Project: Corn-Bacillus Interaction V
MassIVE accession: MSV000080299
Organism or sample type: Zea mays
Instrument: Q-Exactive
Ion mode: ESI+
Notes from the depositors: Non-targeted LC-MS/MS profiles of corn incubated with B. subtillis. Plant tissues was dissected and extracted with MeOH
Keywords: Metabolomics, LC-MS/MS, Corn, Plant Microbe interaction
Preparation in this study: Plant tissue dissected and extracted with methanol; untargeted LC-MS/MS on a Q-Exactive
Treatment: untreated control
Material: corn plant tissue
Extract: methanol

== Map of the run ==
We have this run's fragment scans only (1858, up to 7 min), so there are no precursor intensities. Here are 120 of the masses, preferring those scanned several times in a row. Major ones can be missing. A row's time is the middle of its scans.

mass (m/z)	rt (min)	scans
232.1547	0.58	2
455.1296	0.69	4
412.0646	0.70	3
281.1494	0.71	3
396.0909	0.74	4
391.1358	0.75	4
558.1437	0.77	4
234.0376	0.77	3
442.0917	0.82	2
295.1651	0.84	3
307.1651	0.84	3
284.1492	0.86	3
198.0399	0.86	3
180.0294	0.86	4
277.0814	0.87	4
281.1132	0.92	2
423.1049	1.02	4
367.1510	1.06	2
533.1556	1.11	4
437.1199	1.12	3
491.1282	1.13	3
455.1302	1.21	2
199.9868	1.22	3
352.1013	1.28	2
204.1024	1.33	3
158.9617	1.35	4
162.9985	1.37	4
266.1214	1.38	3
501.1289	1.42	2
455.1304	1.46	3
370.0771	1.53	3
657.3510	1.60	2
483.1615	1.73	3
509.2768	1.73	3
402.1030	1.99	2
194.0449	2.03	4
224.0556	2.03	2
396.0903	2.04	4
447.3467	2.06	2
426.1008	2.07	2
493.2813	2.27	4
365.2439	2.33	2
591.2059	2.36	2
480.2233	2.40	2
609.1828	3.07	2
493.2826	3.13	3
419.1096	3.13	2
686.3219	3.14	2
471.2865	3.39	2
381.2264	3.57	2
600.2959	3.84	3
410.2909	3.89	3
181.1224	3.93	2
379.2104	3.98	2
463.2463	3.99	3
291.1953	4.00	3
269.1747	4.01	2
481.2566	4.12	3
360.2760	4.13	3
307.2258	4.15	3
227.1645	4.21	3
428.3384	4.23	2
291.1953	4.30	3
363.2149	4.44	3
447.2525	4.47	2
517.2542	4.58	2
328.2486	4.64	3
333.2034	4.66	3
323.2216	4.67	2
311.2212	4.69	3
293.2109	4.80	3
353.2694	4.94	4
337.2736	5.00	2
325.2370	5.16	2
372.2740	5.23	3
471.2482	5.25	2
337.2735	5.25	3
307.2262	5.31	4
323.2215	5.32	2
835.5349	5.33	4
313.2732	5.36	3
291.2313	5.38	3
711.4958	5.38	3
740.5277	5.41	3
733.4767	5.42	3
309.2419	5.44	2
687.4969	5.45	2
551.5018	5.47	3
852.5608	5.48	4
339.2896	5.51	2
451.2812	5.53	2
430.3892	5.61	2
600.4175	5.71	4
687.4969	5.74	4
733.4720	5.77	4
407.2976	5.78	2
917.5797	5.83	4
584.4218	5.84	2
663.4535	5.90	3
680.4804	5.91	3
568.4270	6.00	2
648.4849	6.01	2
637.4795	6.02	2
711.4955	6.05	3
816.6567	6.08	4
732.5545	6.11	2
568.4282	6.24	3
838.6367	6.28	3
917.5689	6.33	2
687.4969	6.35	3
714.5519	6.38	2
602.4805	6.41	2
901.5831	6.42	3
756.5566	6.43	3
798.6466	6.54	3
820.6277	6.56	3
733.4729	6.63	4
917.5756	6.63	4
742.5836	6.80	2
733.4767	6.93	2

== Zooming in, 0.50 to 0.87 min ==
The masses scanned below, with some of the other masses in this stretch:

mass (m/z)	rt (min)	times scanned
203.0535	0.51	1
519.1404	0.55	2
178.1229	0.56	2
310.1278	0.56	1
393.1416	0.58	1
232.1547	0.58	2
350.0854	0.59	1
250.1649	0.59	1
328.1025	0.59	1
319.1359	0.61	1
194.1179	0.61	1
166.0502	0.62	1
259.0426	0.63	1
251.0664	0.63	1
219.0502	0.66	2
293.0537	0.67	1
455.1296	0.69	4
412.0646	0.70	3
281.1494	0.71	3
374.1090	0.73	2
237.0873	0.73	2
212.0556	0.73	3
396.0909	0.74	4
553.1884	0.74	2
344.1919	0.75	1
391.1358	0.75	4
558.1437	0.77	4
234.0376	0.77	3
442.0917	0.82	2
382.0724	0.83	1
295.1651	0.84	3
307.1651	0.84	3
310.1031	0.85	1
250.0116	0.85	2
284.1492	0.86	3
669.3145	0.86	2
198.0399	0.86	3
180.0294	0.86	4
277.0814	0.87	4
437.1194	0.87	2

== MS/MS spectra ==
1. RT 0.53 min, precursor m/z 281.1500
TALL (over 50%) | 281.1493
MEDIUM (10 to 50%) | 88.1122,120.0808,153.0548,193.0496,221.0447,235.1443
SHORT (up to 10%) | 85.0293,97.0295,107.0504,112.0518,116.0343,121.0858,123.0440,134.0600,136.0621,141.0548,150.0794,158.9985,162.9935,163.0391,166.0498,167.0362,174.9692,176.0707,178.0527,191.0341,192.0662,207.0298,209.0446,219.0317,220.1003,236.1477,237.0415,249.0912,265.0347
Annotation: Likely formula C14H20N2O4 ([M+H]+, ion C14H21N2O4+). This scan alone may not settle the call. (p = 0.70).
Fragment ions:
  m/z 85.0293 C4H5O2+ loss of C10H16N2O2
  m/z 88.1122 C5H14N+ loss of C9H7NO4
  m/z 116.0343 C4H6NO3+ loss of C10H15NO
  m/z 120.0808 C8H10N+ loss of C6H11NO4
  m/z 123.0440 C7H7O2+ loss of C7H14N2O2
  m/z 134.0600 C8H8NO+ loss of C6H13NO3
  m/z 141.0548 C7H9O3+ loss of C7H12N2O
  m/z 153.0548 C8H9O3+ loss of C6H12N2O
  m/z 163.0391 C9H7O3+ loss of C5H14N2O
  m/z 166.0498 C8H8NO3+ loss of C6H13NO
  m/z 176.0707 C10H10NO2+ loss of C4H11NO2
  m/z 192.0662 C10H10NO3+ loss of C4H11NO
  m/z 193.0496 C10H9O4+ loss of C4H12N2
  m/z 235.1443 C13H19N2O2+ loss of CH2O2
  m/z 281.1493 C14H21N2O4+ (precursor)

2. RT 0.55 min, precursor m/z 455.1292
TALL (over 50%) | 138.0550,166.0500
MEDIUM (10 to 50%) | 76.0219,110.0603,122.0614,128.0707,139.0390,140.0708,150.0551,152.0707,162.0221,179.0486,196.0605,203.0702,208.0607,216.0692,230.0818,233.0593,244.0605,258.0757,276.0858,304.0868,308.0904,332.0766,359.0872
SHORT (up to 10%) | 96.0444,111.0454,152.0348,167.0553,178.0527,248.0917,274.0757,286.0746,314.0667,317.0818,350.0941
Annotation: Low-mass fragments fit 140.0708 C7H10NO2+, 110.0603 C6H8NO+. Tentative formulas, best first: C19H23N2O11+ 0.38. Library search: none.

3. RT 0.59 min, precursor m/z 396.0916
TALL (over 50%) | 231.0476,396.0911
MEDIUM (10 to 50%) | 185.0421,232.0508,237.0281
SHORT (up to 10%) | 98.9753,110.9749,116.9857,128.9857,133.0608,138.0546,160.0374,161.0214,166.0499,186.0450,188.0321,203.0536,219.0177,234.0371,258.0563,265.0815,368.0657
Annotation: [M+Na]+ of C15H19NO10; probably DIMBOA + O-Hex, COc1ccc2c(c1)OC(OC1OC(CO)C(O)C(O)C1O)C(=O)N2O or a near isomer. (p = 0.86). Likely class: Organooxygen compounds.
Fragment ions:
  m/z 160.0374 C7H7NNaO2+
  m/z 161.0214 C7H6NaO3+
  m/z 166.0499 C8H8NO3+
  m/z 185.0421 C6H10NaO5+
  m/z 231.0476 C7H12NaO7+ loss of C8H7NO3
  m/z 237.0281 C10H7NO6+•
  m/z 396.0911 C15H19NNaO10+ (precursor)

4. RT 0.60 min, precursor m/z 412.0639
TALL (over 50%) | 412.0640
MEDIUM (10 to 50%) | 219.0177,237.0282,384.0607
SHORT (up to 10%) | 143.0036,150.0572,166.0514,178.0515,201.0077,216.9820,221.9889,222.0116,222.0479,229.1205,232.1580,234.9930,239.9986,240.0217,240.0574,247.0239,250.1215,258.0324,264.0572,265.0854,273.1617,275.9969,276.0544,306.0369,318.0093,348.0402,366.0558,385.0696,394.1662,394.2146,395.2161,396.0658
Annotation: Elutes with scan 3, and the two masses fit one molecule, C15H19NO10, as [M+Na]+ there and [M+K]+ here. So this ion is probably C15H19KNO10+.

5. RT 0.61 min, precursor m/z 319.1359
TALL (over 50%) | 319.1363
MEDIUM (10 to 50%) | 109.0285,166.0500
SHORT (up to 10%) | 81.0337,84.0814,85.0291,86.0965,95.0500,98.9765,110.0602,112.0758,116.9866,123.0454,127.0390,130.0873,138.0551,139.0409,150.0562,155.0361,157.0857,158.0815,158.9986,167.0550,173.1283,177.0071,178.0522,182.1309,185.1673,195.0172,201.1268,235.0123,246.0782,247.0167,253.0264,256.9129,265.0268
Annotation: Low-mass fragments fit 95.0500 C6H7O+, 86.0965 C5H12N+, 84.0814 C5H10N+, 81.0337 C5H5O+. Often a marker: 86.0965 (leucine or isoleucine immonium); isomers are possible. Formula: undetermined. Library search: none.

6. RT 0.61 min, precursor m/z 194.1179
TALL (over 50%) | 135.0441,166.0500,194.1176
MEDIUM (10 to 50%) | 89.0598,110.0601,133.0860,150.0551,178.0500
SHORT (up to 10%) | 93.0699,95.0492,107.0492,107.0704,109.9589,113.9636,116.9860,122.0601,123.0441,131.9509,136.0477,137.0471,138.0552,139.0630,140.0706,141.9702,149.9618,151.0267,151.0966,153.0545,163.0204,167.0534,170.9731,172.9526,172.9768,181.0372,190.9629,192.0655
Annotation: Tentative composition C11H16NO2+. (p = 0.79).
Fragment ions:
  m/z 95.0492 C6H7O+ loss of C5H9NO
  m/z 107.0492 C7H7O+ loss of C4H9NO
  m/z 110.0601 C6H8NO+ loss of C5H8O
  m/z 122.0601 C7H8NO+ loss of C4H8O
  m/z 123.0441 C7H7O2+ loss of C4H9N
  m/z 135.0441 C8H7O2+ loss of C3H9N
  m/z 138.0552 C7H8NO2+ loss of C4H8
  m/z 140.0706 C7H10NO2+ loss of C4H6
  m/z 150.0551 C8H8NO2+ loss of C3H8
  m/z 194.1176 C11H16NO2+ (precursor)

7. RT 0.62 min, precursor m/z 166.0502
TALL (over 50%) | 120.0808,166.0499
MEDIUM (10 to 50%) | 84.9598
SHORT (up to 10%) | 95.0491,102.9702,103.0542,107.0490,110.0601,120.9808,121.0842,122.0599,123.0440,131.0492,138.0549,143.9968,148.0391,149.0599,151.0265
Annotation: Tentative composition C8H8NO3+. This scan alone may not settle the call.

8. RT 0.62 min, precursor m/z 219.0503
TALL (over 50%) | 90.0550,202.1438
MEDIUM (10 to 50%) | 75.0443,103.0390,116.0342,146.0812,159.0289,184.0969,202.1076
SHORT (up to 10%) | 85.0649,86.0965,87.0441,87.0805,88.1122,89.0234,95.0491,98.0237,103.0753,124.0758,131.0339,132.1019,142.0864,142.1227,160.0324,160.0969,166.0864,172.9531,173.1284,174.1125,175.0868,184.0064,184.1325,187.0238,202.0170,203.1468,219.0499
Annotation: Tentative composition C8H11O7+. This scan alone may not settle the call. Much of the strong signal is not assigned to this ion.

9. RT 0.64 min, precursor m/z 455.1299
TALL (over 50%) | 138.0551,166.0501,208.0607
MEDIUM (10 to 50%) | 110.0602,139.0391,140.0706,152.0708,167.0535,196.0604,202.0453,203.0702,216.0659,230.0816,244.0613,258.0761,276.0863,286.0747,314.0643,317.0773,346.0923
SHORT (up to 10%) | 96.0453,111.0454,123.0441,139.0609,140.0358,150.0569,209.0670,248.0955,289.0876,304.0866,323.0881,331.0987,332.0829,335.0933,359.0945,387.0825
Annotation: Tentative composition C19H23N2O11+. (p = 0.59).
Fragment ions:
  m/z 96.0453 C5H6NO+
  m/z 110.0602 C6H8NO+
  m/z 123.0441 C7H7O2+
  m/z 138.0551 C7H8NO2+
  m/z 139.0391 C7H7O3+
  m/z 140.0706 C7H10NO2+
  m/z 152.0708 C8H10NO2+
  m/z 166.0501 C8H8NO3+
  m/z 196.0604 C9H10NO4+
  m/z 203.0702 C12H11O3+
  m/z 208.0607 C10H10NO4+
  m/z 216.0659 C12H10NO3+
  m/z 230.0816 C13H12NO3+
  m/z 244.0613 C13H10NO4+
  m/z 258.0761 C14H12NO4+ loss of C5H11NO7
  m/z 276.0863 C14H14NO5+ loss of C5H9NO6
  m/z 286.0747 C18H10N2O2+•
  m/z 289.0876 C7H17N2O10+ loss of C12H6O
  m/z 317.0773 C15H13N2O6+ loss of C4H10O5
  m/z 323.0881 C14H15N2O7+ loss of C5H8O4
  m/z 346.0923 C17H16NO7+ loss of C2H7NO4
  m/z 387.0825 C18H15N2O8+

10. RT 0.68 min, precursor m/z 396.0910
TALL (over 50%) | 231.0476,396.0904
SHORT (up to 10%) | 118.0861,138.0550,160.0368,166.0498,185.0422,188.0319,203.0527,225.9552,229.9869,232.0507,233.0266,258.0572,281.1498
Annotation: [M+Na]+ of C15H19NO10; probably DIMBOA + O-Hex, COc1ccc2c(c1)OC(OC1OC(CO)C(O)C(O)C1O)C(=O)N2O or a near isomer. This scan alone may not settle the call. (p = 0.78).
Fragment ions:
  m/z 160.0368 C7H7NNaO2+
  m/z 231.0476 C7H12NaO7+ loss of C8H7NO3
  m/z 396.0904 C15H19NNaO10+ (precursor)

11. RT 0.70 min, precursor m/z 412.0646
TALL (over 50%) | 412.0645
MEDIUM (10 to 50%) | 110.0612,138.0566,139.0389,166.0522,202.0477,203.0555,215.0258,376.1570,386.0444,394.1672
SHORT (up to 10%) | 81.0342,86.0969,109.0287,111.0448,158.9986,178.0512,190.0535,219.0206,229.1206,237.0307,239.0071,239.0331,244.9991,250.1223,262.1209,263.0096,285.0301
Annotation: Comes out with scan 3, and together they fit one molecule, C15H19NO10, as [M+Na]+ there and [M+K]+ here. [M+K]+ of C15H19NO10; a weak lead is DIMBOA + O-Hex, COc1ccc2c(c1)OC(OC1OC(CO)C(O)C(O)C1O)C(=O)N2O or something close to it. This ion alone may not settle the call. (p = 0.63).
Fragment ions:
  m/z 81.0342 C5H5O+
  m/z 86.0969 C5H12N+
  m/z 109.0287 C6H5O2+
  m/z 111.0448 C6H7O2+
  m/z 139.0389 C7H7O3+
  m/z 202.0477 C6H13KNO4+
  m/z 203.0555 C8H11O6+
  m/z 215.0258 C14H8K+
  m/z 219.0206 C13H8KO+
  m/z 237.0307 C13H10KO2+
  m/z 239.0071 C9H5NO7+•
  m/z 263.0096 C14H8KO3+
  m/z 412.0645 C15H19KNO10+ (precursor)

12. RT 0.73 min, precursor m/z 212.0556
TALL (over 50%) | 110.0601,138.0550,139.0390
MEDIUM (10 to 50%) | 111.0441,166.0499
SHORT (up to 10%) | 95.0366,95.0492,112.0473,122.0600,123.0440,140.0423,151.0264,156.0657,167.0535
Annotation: [M+H]+ of C9H9NO5, probably DIMBOA, COc1ccc2c(c1)OC(O)C(=O)N2O. (p = 0.74).
Fragment ions:
  m/z 110.0601 C6H8NO+ loss of C3H2O4
  m/z 111.0441 C6H7O2+ loss of C3H3NO3
  m/z 138.0550 C7H8NO2+ loss of C2H2O3
  m/z 139.0390 C7H7O3+ loss of C2H3NO2
  m/z 166.0499 C8H8NO3+ loss of CH2O2
Chance of each structure for C9H9NO5 [M+H]+:
  DIMBOA, COc1ccc2c(c1)OC(O)C(=O)N2O: 0.74
  2,5-dihydroxy-7-methoxy-4H-1,4-benzoxazin-3-one, COc1cc(O)c2c(c1)OC(O)C(=O)N2: 0.03
  none of these: 0.23

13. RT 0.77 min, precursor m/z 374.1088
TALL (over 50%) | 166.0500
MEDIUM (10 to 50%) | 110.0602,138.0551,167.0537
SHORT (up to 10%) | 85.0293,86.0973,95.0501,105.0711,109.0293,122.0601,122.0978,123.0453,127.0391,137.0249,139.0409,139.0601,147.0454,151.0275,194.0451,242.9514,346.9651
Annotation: Elutes with scan 3, and the two masses fit one molecule, C15H19NO10, as [M+Na]+ there and [M+H]+ here. [M+H]+ of C15H19NO10; probably DIMBOA + O-Hex, COc1ccc2c(c1)OC(OC1OC(CO)C(O)C(O)C1O)C(=O)N2O or a near isomer. (p = 0.72).
Fragment ions:
  m/z 110.0602 C6H8NO+
  m/z 122.0601 C7H8NO+
  m/z 127.0391 C6H7O3+
  m/z 138.0551 C7H8NO2+
  m/z 166.0500 C8H8NO3+
  m/z 194.0451 C9H8NO4+ loss of C6H12O6

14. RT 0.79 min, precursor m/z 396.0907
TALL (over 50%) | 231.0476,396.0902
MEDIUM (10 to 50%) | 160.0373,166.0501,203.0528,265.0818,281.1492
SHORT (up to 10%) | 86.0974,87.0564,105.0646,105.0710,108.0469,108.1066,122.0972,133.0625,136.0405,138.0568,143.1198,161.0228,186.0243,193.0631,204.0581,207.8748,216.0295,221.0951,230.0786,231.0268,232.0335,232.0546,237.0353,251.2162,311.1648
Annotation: [M+Na]+ of C15H19NO10; a weak lead is DIMBOA + O-Hex, COc1ccc2c(c1)OC(OC1OC(CO)C(O)C(O)C1O)C(=O)N2O or something close to it. This scan alone may not settle the call. (p = 0.60).
Fragment ions:
  m/z 86.0974 C5H12N+
  m/z 133.0625 C7H10NaO+
  m/z 160.0373 C7H7NNaO2+
  m/z 166.0501 C8H8NO3+
  m/z 193.0631 C12H10NaO+
  m/z 203.0528 C6H12NaO6+ loss of C9H7NO4
  m/z 231.0268 C10H8NaO5+ loss of C5H11NO5
  m/z 231.0476 C7H12NaO7+ loss of C8H7NO3
  m/z 396.0902 C15H19NNaO10+ (precursor)

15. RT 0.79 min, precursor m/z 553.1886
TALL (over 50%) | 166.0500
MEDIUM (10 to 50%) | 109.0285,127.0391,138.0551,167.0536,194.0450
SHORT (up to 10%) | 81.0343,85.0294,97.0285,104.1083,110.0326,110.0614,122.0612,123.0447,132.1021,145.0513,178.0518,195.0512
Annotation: Tentative composition C21H33N2O15+. (p = 0.58).
Fragment ions:
  m/z 97.0285 C5H5O2+
  m/z 109.0285 C6H5O2+
  m/z 127.0391 C6H7O3+
  m/z 132.1021 C6H14NO2+
  m/z 138.0551 C7H8NO2+
  m/z 166.0500 C8H8NO3+
  m/z 194.0450 C9H8NO4+

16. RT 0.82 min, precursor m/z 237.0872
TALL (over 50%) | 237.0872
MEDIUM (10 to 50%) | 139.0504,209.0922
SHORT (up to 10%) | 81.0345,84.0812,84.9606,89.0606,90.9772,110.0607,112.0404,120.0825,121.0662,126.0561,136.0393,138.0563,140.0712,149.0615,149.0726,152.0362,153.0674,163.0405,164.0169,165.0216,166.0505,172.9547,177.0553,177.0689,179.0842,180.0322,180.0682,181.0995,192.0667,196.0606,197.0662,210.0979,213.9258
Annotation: Tentative composition C11H13N2O4+. This scan alone may not settle the call. (p = 0.81).
Fragment ions:
  m/z 81.0345 C5H5O+ loss of C6H8N2O3
  m/z 84.0812 C5H10N+ loss of C6H3NO4
  m/z 89.0606 C4H9O2+ loss of C7H4N2O2
  m/z 110.0607 C6H8NO+ loss of C5H5NO3
  m/z 136.0393 C7H6NO2+ loss of C4H7NO2
  m/z 139.0504 C6H7N2O2+ loss of C5H6O2
  m/z 140.0712 C7H10NO2+ loss of C4H3NO2
  m/z 166.0505 C8H8NO3+ loss of C3H5NO
  m/z 177.0553 C10H9O3+ loss of CH4N2O
  m/z 192.0667 C10H10NO3+ loss of CH3NO
  m/z 196.0606 C9H10NO4+ loss of C2H3N
  m/z 209.0922 C10H13N2O3+ loss of CO
  m/z 237.0872 C11H13N2O4+ (precursor)

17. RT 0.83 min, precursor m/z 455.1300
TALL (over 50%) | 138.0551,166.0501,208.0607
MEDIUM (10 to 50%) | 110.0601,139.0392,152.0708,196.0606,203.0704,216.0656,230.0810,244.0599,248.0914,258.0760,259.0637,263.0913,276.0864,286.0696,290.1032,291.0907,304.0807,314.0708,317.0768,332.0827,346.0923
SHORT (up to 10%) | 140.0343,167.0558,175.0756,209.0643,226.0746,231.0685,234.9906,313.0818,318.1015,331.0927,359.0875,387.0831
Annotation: Low-mass fragments fit 140.0343 C6H6NO3+. Tentative formulas, best first: C19H23N2O11+ 0.44. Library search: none.

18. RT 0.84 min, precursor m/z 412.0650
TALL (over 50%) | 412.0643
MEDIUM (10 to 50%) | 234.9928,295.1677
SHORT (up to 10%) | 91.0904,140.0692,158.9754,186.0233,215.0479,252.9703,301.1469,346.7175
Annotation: This mass peaks at the same time as that of scan 3, and the two masses fit one molecule, C15H19NO10, as [M+Na]+ there and [M+K]+ here. The ion is then C15H19KNO10+.

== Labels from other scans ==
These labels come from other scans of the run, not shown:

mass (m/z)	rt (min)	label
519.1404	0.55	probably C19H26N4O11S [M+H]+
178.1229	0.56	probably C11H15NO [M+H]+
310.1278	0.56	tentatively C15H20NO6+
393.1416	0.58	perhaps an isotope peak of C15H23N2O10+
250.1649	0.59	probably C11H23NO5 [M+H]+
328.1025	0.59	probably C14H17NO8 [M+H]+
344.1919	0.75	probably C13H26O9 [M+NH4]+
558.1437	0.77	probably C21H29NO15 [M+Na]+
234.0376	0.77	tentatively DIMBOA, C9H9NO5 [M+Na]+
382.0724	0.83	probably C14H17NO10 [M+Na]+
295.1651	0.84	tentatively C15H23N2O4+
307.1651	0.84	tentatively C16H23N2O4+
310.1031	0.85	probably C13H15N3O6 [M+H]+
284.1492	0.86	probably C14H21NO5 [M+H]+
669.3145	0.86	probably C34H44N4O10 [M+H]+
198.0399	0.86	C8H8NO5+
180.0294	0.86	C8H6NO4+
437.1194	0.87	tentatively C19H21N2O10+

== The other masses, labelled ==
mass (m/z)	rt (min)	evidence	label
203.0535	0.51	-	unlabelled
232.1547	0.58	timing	probably [M+H-H2O]+ of the molecule that gives 250.1649 (C11H23NO5)
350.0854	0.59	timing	probably [M+Na]+ of the molecule that gives 328.1025 (C14H17NO8)
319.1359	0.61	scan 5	unlabelled
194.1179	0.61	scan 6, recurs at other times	tentatively C11H16NO2+ (perhaps background, or a peak's tail)
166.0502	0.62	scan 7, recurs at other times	tentatively C8H8NO3+ (perhaps background, or a peak's tail)
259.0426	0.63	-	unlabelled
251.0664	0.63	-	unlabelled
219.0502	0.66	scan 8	tentatively C8H11O7+ (the spectrum may be mixed)
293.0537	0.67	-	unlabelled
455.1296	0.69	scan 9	tentatively C19H23N2O11+
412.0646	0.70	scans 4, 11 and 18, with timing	probably [M+K]+ of the molecule that gives 374.1090 (likely DIMBOA + O-Hex or an isomer)
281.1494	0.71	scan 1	probably C14H20N2O4 [M+H]+
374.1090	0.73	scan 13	likely DIMBOA + O-Hex or an isomer, C15H19NO10 [M+H]+
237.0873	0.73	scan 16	tentatively C11H13N2O4+
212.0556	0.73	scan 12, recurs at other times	likely DIMBOA, C9H9NO5 [M+H]+ (perhaps background, or a peak's tail)
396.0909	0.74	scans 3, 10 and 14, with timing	probably [M+Na]+ of the molecule that gives 374.1090 (likely DIMBOA + O-Hex or an isomer)
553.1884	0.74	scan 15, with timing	probably [M+NH4]+ of the molecule that gives 558.1437 (C21H29NO15)
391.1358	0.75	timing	probably [M+NH4]+ of the molecule that gives 374.1090 (likely DIMBOA + O-Hex or an isomer)
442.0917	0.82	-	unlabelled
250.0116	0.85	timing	probably [M+K]+ of the molecule that gives 234.0376 (tentatively DIMBOA)
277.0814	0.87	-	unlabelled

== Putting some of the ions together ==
- At 0.59 min, 2 masses probably come from one molecule, C11H23NO5: 250.1649 [M+H]+ and 232.1547 [M+H-H2O]+.
- At 0.59 min, 2 masses probably come from one molecule, C14H17NO8: 328.1025 [M+H]+ and 350.0854 [M+Na]+.
- At 0.73 min, 4 masses probably come from one molecule, likely DIMBOA + O-Hex or an isomer (C15H19NO10): 374.1090 [M+H]+, 396.0909 [M+Na]+, 391.1358 [M+NH4]+ and 412.0646 [M+K]+.
- At 0.77 min, 2 masses probably come from one molecule, C21H29NO15: 558.1437 [M+Na]+ and 553.1884 [M+NH4]+.
- At 0.77 min, 2 masses probably come from one molecule, tentatively DIMBOA (C9H9NO5): 234.0376 [M+Na]+ and 250.0116 [M+K]+.